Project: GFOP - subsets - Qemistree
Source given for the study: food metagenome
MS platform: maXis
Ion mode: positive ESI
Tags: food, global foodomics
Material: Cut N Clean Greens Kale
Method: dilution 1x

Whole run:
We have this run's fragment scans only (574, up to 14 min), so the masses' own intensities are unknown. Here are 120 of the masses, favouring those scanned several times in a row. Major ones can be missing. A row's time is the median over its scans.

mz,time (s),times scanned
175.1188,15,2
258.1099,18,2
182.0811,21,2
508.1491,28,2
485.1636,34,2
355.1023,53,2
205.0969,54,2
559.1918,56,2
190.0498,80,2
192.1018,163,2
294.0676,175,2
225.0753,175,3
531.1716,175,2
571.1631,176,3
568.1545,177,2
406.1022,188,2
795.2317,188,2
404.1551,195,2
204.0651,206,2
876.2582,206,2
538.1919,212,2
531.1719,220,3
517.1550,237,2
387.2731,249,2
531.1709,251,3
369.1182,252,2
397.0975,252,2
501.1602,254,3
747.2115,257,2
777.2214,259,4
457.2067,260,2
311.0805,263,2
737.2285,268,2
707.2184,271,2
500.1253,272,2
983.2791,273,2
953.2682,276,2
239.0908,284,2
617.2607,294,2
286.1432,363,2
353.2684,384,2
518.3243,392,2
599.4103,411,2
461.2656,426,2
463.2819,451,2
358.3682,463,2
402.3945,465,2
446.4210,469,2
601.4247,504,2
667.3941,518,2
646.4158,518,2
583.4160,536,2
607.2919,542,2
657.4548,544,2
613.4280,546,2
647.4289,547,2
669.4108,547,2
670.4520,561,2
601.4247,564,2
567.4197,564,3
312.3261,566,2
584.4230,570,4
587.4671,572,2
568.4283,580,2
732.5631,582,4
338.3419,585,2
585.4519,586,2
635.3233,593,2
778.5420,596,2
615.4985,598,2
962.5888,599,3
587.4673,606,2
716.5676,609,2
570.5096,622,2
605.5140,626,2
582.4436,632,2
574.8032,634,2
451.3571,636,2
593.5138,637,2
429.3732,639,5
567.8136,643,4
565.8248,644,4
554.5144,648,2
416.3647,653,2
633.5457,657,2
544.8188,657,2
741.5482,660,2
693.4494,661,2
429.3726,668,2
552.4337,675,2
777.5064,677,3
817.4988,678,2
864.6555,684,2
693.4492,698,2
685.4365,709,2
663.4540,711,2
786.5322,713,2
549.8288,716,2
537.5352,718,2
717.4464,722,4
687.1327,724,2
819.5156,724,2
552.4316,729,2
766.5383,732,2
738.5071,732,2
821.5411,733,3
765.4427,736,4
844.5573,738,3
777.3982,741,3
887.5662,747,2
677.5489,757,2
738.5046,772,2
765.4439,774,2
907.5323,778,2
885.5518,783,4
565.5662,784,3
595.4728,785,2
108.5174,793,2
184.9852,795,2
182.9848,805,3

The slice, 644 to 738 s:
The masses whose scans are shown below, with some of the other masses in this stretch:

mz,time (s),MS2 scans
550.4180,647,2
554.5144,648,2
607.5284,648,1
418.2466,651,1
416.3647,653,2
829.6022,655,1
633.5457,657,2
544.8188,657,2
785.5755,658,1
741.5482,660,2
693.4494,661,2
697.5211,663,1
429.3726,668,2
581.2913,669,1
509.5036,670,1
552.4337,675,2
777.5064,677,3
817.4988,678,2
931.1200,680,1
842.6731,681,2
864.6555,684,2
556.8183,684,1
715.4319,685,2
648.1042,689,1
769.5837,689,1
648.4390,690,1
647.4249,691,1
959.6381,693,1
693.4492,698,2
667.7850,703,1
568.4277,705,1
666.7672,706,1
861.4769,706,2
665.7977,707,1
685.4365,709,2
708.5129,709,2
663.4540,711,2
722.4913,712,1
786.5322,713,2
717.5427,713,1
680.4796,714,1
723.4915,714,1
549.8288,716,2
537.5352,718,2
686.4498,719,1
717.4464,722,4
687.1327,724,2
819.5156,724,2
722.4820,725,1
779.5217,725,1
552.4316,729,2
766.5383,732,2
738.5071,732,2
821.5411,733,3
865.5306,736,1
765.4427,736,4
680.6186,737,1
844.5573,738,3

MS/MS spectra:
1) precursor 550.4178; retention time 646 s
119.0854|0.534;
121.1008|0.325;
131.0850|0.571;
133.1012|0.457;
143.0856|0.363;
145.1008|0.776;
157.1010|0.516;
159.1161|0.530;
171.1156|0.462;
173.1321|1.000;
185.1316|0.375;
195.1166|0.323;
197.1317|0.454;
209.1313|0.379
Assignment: By mass alone: 173.1321 C13H17+, 171.1156 C13H15+, 159.1161 C12H15+, 157.1010 C12H13+, 145.1008 C11H13+, 143.0856 C11H11+, 133.1012 C10H13+, 131.0850 C10H11+, 121.1008 C9H13+, 119.0854 C9H11+.

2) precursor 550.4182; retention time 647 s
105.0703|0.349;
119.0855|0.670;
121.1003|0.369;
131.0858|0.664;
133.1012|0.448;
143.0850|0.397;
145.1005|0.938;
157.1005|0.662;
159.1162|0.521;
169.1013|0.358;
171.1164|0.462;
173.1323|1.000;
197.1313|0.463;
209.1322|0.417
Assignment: By mass alone: 173.1323 C13H17+, 171.1164 C13H15+, 169.1013 C13H13+, 159.1162 C12H15+, 157.1005 C12H13+, 145.1005 C11H13+, 143.0850 C11H11+, 133.1012 C10H13+, 131.0858 C10H11+, 121.1003 C9H13+, 119.0855 C9H11+, 105.0703 C8H9+.

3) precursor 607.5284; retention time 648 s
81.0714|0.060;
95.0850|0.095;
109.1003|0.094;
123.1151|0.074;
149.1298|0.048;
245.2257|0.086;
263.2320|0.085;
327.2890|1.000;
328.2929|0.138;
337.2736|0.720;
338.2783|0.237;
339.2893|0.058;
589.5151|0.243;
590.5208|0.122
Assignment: Tentative composition C38H71O5+.
Fragment ions:
  95.0850 = C7H11+
  109.1003 = C8H13+
  245.2257 = C18H29+
  327.2890 = C20H39O3+
  337.2736 = C21H37O3+
  339.2893 = C21H39O3+
  589.5151 = C38H69O4+ (loss of H2O)

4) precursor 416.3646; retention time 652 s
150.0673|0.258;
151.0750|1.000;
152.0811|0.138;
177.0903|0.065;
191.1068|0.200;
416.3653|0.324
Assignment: Tentative formulas, best first: C24H51NO2P+, score 0.41.

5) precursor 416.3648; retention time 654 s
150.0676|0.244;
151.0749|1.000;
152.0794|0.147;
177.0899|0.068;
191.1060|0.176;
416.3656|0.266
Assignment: Tentative formulas, best first: C24H51NO2P+, score 0.12.

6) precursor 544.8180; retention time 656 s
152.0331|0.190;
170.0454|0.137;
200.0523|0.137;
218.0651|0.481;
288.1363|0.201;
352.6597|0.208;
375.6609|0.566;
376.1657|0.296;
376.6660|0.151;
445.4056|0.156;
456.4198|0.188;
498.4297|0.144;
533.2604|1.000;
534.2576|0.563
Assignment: No confident match or formula.

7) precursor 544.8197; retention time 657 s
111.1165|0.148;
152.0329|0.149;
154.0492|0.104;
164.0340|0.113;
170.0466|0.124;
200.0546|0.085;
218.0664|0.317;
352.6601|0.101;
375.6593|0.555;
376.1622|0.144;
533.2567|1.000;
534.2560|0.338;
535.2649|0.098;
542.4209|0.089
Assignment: By mass alone: 111.1165 C8H15+.

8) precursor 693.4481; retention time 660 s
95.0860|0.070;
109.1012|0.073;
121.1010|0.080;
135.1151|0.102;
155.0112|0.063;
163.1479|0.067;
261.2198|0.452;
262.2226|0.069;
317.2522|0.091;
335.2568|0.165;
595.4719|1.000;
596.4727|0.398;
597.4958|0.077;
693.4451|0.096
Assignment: Likely the lipid PA 36:6 (C39H65O8P, [M+H]+). Estimated probability 0.72.
Fragment ions:
  95.0860 = C7H11+
  109.1012 = C8H13+
  121.1010 = C9H13+
  155.0112 = C3H8O5P+
  163.1479 = C12H19+
  261.2198 = C18H29O+
  335.2568 = C21H35O3+
  595.4719 = C39H63O4+ (loss of H3PO4)
  693.4451 = C39H66O8P+ precursor

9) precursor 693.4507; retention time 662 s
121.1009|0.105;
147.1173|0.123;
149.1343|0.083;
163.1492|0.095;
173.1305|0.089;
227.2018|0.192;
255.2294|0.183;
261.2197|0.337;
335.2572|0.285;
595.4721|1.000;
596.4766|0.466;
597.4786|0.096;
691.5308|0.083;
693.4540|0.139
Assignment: Likely the lipid PA 36:6 (C39H65O8P, [M+H]+). Estimated probability 0.72.
Fragment ions:
  121.1009 = C9H13+
  147.1173 = C11H15+
  261.2197 = C18H29O+
  335.2572 = C21H35O3+
  595.4721 = C39H63O4+ (loss of H3PO4)
  693.4540 = C39H66O8P+ precursor

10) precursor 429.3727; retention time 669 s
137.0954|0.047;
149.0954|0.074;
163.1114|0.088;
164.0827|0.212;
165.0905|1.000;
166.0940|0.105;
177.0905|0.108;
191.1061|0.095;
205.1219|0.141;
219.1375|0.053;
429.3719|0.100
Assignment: Ion C29H49O2+, likely [M+H]+ of C29H48O2; structure open. Estimated probability 0.74. Likely class: Prenol lipids.
Fragment ions:
  137.0954 = C9H13O+
  149.0954 = C10H13O+
  163.1114 = C11H15O+
  164.0827 = C10H12O2+•
  165.0905 = C10H13O2+
  177.0905 = C11H13O2+
  191.1061 = C12H15O2+
  205.1219 = C13H17O2+
  219.1375 = C14H19O2+
  429.3719 = C29H49O2+ precursor

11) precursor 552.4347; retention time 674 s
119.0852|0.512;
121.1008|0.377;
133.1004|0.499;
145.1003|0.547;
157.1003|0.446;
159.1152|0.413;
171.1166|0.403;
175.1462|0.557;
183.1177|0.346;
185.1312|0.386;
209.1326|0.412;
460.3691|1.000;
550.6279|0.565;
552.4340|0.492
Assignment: By mass alone: 171.1166 C13H15+, 157.1003 C12H13+, 145.1003 C11H13+, 133.1004 C10H13+, 121.1008 C9H13+, 119.0852 C9H11+.

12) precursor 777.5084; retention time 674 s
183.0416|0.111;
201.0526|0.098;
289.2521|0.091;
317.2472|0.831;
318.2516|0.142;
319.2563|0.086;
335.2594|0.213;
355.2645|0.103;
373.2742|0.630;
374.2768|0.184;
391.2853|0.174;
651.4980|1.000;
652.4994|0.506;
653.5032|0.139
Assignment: Tentative composition C44H74O9P+. Estimated probability 0.68.
Fragment ions:
  183.0416 = C5H12O5P+
  201.0526 = C5H14O6P+
  289.2521 = C20H33O+
  317.2472 = C21H33O2+
  335.2594 = C21H35O3+
  355.2645 = C24H35O2+
  373.2742 = C24H37O3+
  391.2853 = C24H39O4+
  652.4994 = C42H69O3P+•

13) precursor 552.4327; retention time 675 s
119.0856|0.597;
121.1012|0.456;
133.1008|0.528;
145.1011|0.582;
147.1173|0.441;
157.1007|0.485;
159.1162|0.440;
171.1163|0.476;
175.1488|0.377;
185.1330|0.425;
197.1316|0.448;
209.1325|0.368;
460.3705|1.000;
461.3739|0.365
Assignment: By mass alone: 171.1163 C13H15+, 159.1162 C12H15+, 157.1007 C12H13+, 147.1173 C11H15+, 145.1011 C11H13+, 133.1008 C10H13+, 121.1012 C9H13+, 119.0856 C9H11+.

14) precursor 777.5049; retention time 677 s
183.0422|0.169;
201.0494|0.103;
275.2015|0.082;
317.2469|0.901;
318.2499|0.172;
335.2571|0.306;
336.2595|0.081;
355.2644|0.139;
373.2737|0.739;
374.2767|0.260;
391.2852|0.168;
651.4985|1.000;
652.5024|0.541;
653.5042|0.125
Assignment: Tentative composition C44H74O9P+. Estimated probability 0.68.
Fragment ions:
  183.0422 = C5H12O5P+
  275.2015 = C18H27O2+
  317.2469 = C21H33O2+
  335.2571 = C21H35O3+
  355.2644 = C24H35O2+
  373.2737 = C24H37O3+
  391.2852 = C24H39O4+
  652.5024 = C42H68O5+•

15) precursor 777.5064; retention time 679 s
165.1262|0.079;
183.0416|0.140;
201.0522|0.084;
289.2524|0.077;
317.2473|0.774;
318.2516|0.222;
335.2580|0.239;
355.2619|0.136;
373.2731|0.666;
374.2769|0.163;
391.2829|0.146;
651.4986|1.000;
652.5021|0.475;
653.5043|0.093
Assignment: Tentative composition C44H74O9P+. Estimated probability 0.68.
Fragment ions:
  165.1262 = C11H17O+
  183.0416 = C5H12O5P+
  201.0522 = C5H14O6P+
  289.2524 = C20H33O+
  317.2473 = C21H33O2+
  335.2580 = C21H35O3+
  373.2731 = C24H37O3+
  391.2829 = C24H39O4+

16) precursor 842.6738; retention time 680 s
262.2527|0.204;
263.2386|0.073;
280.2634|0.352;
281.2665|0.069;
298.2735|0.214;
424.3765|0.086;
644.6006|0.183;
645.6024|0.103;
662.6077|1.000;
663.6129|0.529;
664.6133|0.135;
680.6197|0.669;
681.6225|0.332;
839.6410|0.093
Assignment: A weak lead: HexCer 42:2;O4, C48H91NO10, [M+H]+. Estimated probability 0.63.
Fragment ions:
  262.2527 = C18H32N+
  280.2634 = C18H34NO+
  298.2735 = C18H36NO2+
  424.3765 = C26H50NO3+
  645.6024 = C39H81O6+
  662.6077 = C42H80NO4+
  680.6197 = C42H82NO5+

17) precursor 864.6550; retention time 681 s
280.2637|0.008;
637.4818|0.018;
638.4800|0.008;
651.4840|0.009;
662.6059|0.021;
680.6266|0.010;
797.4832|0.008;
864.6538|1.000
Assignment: Appears at about the same time as scan 16, and the two masses fit one molecule, C48H91NO10, as [M+H]+ there and [M+Na]+ here. A weak lead: HexCer 42:2;O4, C48H91NO10, [M+Na]+. Another ion of the same compound would help confirm this. Estimated probability 0.58.
Fragment ions:
  280.2637 = C18H34NO+
  638.4800 = C33H68NO10+
  651.4840 = C38H67O8+
  864.6538 = C48H91NNaO10+ precursor

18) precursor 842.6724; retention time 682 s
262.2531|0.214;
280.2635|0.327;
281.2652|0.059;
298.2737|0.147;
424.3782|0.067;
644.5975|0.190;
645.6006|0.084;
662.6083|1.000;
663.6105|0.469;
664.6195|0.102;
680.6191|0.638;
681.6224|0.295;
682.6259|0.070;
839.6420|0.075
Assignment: A weak lead: HexCer 42:2;O4, C48H91NO10, [M+H]+. Estimated probability 0.63.
Fragment ions:
  262.2531 = C18H32N+
  280.2635 = C18H34NO+
  298.2737 = C18H36NO2+
  424.3782 = C26H50NO3+
  644.5975 = C42H78NO3+
  662.6083 = C42H80NO4+
  664.6195 = C42H82NO4+
  680.6191 = C42H82NO5+

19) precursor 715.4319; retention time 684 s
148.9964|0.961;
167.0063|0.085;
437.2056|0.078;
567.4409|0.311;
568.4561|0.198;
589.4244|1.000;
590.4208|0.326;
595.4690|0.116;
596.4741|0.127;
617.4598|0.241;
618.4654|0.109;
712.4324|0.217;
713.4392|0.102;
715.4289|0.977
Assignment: Ion C39H65NaO8P+, likely [M+Na]+ of C39H65O8P; structure open. Estimated probability 0.76. Likely class: Glycerophospholipids.
Fragment ions:
  148.9964 = C2H7NaO4P+
  437.2056 = C21H35NaO6P+
  567.4409 = C37H59O4+
  595.4690 = C37H64NaO4+
  596.4741 = C37H65NaO4+•
  715.4289 = C39H65NaO8P+ precursor

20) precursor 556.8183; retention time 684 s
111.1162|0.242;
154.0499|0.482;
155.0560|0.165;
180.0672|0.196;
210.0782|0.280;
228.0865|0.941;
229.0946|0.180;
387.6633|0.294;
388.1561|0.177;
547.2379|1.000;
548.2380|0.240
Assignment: By mass alone: 154.0499 C7H8NO3+, 111.1162 C8H15+.

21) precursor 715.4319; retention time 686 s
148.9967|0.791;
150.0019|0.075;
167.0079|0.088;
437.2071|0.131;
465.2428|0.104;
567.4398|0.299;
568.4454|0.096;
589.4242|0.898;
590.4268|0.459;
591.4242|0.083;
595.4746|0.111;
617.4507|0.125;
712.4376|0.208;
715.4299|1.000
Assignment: Ion C39H65NaO8P+, likely [M+Na]+ of C39H65O8P; structure open. Estimated probability 0.76. Likely class: Glycerophospholipids.
Fragment ions:
  148.9967 = C2H7NaO4P+
  167.0079 = C2H9NaO5P+
  617.4507 = C39H62NaO4+ (loss of H3PO4)
  715.4299 = C39H65NaO8P+ precursor

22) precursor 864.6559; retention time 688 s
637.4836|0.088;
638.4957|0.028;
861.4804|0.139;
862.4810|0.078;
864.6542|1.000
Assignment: Appears at about the same time as scan 16, and the two masses fit one molecule, C48H91NO10, as [M+H]+ there and [M+Na]+ here. So this ion is probably C48H91NNaO10+.

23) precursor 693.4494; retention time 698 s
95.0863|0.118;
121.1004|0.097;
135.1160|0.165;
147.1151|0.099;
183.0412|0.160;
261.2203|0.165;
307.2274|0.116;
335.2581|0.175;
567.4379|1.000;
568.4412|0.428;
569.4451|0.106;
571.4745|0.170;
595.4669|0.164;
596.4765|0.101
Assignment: Ion C39H66O8P+, likely [M+H]+ of C39H65O8P; structure open.

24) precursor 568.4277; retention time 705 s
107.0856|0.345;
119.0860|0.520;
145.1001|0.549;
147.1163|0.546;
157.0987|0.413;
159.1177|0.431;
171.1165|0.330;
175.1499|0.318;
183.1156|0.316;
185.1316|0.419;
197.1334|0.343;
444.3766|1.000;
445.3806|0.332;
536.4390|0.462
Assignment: By mass alone: 171.1165 C13H15+, 147.1163 C11H15+, 145.1001 C11H13+, 119.0860 C9H11+, 107.0856 C8H11+.

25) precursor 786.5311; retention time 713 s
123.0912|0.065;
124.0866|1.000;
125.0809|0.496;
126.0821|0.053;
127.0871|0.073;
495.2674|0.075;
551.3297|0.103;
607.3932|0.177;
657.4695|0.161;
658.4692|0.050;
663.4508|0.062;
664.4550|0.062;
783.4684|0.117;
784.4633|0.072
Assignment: By mass alone: 127.0871 C6H11N2O+, 124.0866 C6H10N3+, 123.0912 C7H11N2+.

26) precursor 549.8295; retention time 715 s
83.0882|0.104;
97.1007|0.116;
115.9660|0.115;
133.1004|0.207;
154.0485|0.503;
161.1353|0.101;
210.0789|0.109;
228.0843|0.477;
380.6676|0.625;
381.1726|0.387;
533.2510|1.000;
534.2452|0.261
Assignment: By mass alone: 133.1004 C10H13+, 97.1007 C7H13+.

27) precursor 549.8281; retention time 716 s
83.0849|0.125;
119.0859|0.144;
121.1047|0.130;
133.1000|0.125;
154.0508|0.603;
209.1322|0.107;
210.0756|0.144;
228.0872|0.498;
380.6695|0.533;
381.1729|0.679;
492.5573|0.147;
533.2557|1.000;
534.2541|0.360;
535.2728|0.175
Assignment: By mass alone: 119.0859 C9H11+, 83.0849 C6H11+.

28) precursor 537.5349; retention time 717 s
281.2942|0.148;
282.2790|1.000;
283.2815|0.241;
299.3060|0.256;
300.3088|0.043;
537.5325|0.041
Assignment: Tentatively N-[2-(hexadecanoylamino)ethyl]hexadecanamide, CCCCCCCCCCCCCCCC(=O)NCCNC(=O)CCCCCCCCCCCCCCC or a related isomer (C34H68N2O2, [M+H]+). Estimated probability 0.68. Likely class: Fatty Acyls.
Fragment ions:
  281.2942 = C18H37N2+
  282.2790 = C18H36NO+
  299.3060 = C18H39N2O+
  537.5325 = C34H69N2O2+ precursor

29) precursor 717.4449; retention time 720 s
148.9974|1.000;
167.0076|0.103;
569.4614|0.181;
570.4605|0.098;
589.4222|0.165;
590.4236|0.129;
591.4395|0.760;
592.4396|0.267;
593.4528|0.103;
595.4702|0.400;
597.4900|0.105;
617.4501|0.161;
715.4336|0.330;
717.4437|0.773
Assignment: Ion C39H67NaO8P+, likely [M+Na]+ of C39H67O8P; structure open. Estimated probability 0.76. Likely class: Glycerophospholipids.
Fragment ions:
  148.9974 = C2H7NaO4P+
  167.0076 = C2H9NaO5P+
  593.4528 = C37H62NaO4+
  595.4702 = C37H64NaO4+
  717.4437 = C39H67NaO8P+ precursor
Ranked candidates for C39H67O8P [M+Na]+:
  CCC=CCC=CCC=CCCCCCCCC(=O)OC(COC(=O)CCCCCCCC=CCC=CCCC)COP(=O)(O)OCC: 0.19
  CCC=CCC=CCC=CCCCCCC(=O)OC(COC(=O)CCCCCCCC=CCC=CCCCCC)COP(=O)(O)OCC: 0.09
  CCC=CCC=CCC=CCC=CCCCCCCC(=O)OC(COC(=O)CCCCCCCC=CCCCC)COP(=O)(O)OCC: 0.06
  something else: 0.66

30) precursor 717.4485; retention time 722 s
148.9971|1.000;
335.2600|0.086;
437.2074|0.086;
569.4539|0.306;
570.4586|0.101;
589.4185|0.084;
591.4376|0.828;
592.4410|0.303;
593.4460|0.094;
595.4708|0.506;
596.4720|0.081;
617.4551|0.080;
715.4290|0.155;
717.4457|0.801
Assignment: Ion C39H67NaO8P+, likely [M+Na]+ of C39H67O8P; structure open. Estimated probability 0.77. Likely class: Glycerophospholipids.
Fragment ions:
  148.9971 = C2H7NaO4P+
  595.4708 = C37H64NaO4+
  717.4457 = C39H67NaO8P+ precursor
Ranked candidates for C39H67O8P [M+Na]+:
  CCC=CCC=CCC=CCCCCCCCC(=O)OC(COC(=O)CCCCCCCC=CCC=CCCC)COP(=O)(O)OCC: 0.19
  CCC=CCC=CCC=CCCCCCC(=O)OC(COC(=O)CCCCCCCC=CCC=CCCCCC)COP(=O)(O)OCC: 0.09
  CCC=CCC=CCC=CCC=CCCCCCCC(=O)OC(COC(=O)CCCCCCCC=CCCCC)COP(=O)(O)OCC: 0.06
  something else: 0.66

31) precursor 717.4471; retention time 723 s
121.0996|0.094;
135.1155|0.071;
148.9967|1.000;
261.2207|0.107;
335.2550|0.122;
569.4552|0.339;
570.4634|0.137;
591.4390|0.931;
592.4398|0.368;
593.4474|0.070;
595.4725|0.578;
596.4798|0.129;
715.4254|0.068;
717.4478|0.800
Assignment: Ion C39H67NaO8P+, likely [M+Na]+ of C39H67O8P; structure open. Estimated probability 0.76. Likely class: Glycerophospholipids.
Fragment ions:
  148.9967 = C2H7NaO4P+
  261.2207 = C18H29O+
  335.2550 = C19H36NaO3+
  596.4798 = C37H65NaO4+•
  717.4478 = C39H67NaO8P+ precursor
Ranked candidates for C39H67O8P [M+Na]+:
  CCC=CCC=CCC=CCCCCCCCC(=O)OC(COC(=O)CCCCCCCC=CCC=CCCC)COP(=O)(O)OCC: 0.19
  CCC=CCC=CCC=CCCCCCC(=O)OC(COC(=O)CCCCCCCC=CCC=CCCCCC)COP(=O)(O)OCC: 0.09
  CCC=CCC=CCC=CCC=CCCCCCCC(=O)OC(COC(=O)CCCCCCCC=CCCCC)COP(=O)(O)OCC: 0.06
  something else: 0.66

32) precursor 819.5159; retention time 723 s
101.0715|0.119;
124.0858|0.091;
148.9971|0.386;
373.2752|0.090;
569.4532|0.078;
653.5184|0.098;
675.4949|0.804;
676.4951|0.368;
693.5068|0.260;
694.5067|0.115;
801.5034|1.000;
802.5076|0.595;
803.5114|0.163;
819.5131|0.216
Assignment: Precursor loses H2O to 801.5034. By mass alone: 101.0715 C4H9N2O+.

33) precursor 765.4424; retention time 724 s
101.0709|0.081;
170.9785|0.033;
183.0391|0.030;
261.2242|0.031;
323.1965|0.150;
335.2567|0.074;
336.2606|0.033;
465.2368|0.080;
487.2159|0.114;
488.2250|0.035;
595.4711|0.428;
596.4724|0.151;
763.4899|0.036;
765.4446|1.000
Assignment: By mass alone: 101.0709 C4H9N2O+.

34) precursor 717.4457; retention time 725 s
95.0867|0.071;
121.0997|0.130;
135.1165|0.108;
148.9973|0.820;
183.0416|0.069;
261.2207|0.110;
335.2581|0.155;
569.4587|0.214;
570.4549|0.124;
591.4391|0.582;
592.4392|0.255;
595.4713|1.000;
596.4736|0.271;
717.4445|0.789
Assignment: Ion C39H67NaO8P+, likely [M+Na]+ of C39H67O8P; structure open. A better scan would help confirm this. Estimated probability 0.72.
Fragment ions:
  135.1165 = C10H15+
  148.9973 = C2H7NaO4P+
  261.2207 = C18H29O+
  335.2581 = C21H35O3+
  569.4587 = C37H61O4+
  595.4713 = C37H64NaO4+
  717.4445 = C39H67NaO8P+ precursor
Ranked candidates for C39H67O8P [M+Na]+:
  CCC=CCC=CCC=CCCCCCCCC(=O)OC(COC(=O)CCCCCCCC=CCC=CCCC)COP(=O)(O)OCC: 0.14
  CCC=CCC=CCC=CCCCCCC(=O)OC(COC(=O)CCCCCCCC=CCC=CCCCCC)COP(=O)(O)OCC: 0.07
  CCC=CCC=CCC=CCC=CCCCCCCC(=O)OC(COC(=O)CCCCCCCC=CCCCC)COP(=O)(O)OCC: 0.05
  something else: 0.74

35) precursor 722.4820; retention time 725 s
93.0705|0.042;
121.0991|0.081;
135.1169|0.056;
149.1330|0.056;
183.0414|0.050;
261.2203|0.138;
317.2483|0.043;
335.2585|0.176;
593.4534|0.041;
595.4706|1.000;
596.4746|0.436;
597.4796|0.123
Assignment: Ion C39H71NaO8P+, likely [M+Na]+ of C39H71O8P; structure open. What was isolated is the M+1 isotope of that ion. Estimated probability 0.70.

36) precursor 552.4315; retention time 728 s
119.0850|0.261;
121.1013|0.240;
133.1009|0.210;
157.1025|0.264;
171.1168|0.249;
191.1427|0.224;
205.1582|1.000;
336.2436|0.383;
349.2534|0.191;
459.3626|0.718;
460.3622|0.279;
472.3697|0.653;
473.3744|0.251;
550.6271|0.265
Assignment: By mass alone: 171.1168 C13H15+, 133.1009 C10H13+, 121.1013 C9H13+, 119.0850 C9H11+.

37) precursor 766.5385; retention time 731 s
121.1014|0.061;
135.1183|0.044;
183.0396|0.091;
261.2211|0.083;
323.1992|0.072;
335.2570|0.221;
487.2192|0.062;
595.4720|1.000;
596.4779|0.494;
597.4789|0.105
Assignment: Likely the lipid PE 38:5 (C43H76NO8P, [M+H]+). Estimated probability 0.76.
Fragment ions:
  121.1014 = C9H13+
  261.2211 = C18H29O+
  335.2570 = C21H35O3+

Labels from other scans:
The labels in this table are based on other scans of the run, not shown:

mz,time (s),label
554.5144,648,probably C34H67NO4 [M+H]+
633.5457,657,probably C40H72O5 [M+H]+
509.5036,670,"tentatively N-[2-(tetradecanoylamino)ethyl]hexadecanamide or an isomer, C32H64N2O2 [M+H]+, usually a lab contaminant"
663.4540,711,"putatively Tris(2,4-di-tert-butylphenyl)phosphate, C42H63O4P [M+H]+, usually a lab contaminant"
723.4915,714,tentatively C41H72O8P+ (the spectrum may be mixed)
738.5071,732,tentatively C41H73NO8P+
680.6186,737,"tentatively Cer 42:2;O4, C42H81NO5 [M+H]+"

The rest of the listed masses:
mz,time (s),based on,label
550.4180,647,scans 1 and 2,unassigned
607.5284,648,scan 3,tentatively C38H71O5+
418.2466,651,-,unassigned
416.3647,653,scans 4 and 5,unassigned
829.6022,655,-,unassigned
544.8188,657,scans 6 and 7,unassigned
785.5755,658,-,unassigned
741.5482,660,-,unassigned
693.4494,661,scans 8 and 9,"likely PA 36:6, C39H65O8P [M+H]+"
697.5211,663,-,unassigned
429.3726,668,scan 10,probably C29H48O2 [M+H]+
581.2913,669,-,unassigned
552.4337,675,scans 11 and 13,unassigned
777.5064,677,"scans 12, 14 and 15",tentatively C44H74O9P+
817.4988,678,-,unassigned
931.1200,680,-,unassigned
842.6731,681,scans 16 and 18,"tentatively HexCer 42:2;O4, C48H91NO10 [M+H]+"
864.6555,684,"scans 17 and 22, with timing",probably [M+Na]+ of the molecule that gives 842.6731 (tentatively HexCer 42:2;O4)
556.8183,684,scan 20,unassigned
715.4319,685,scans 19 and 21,probably C39H65O8P [M+Na]+
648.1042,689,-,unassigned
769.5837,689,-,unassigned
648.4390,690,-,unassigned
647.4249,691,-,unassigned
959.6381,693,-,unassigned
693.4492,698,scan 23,probably C39H65O8P [M+H]+
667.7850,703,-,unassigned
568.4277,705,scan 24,unassigned
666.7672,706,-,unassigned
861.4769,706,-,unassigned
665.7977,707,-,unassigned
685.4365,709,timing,"probably [M+Na]+ of the molecule that gives 663.4540 (putatively Tris(2,4-di-tert-butylphenyl)phosphate), usually a lab contaminant"
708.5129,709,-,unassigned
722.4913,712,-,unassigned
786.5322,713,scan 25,unassigned
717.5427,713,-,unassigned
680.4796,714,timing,"probably [M+NH4]+ of the molecule that gives 663.4540 (putatively Tris(2,4-di-tert-butylphenyl)phosphate), usually a lab contaminant"
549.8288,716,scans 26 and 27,unassigned
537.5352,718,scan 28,"tentatively N-[2-(hexadecanoylamino)ethyl]hexadecanamide or an isomer, C34H68N2O2 [M+H]+, usually a lab contaminant"
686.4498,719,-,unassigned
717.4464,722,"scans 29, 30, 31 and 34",probably C39H67O8P [M+Na]+
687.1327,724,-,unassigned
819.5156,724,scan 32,unassigned
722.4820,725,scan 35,perhaps an isotope peak of C39H71NaO8P+
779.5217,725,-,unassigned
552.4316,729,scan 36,unassigned
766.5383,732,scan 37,"likely PE 38:5, C43H76NO8P [M+H]+"
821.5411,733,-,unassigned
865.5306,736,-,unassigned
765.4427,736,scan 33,unassigned
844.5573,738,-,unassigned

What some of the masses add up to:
- At 681 s, 2 masses probably come from one molecule, tentatively HexCer 42:2;O4 (C48H91NO10): 842.6731 [M+H]+ and 864.6555 [M+Na]+.
- At 711 s, 3 masses probably come from one molecule, putatively Tris(2,4-di-tert-butylphenyl)phosphate (C42H63O4P), usually a lab contaminant: 663.4540 [M+H]+, 685.4365 [M+Na]+ and 680.4796 [M+NH4]+.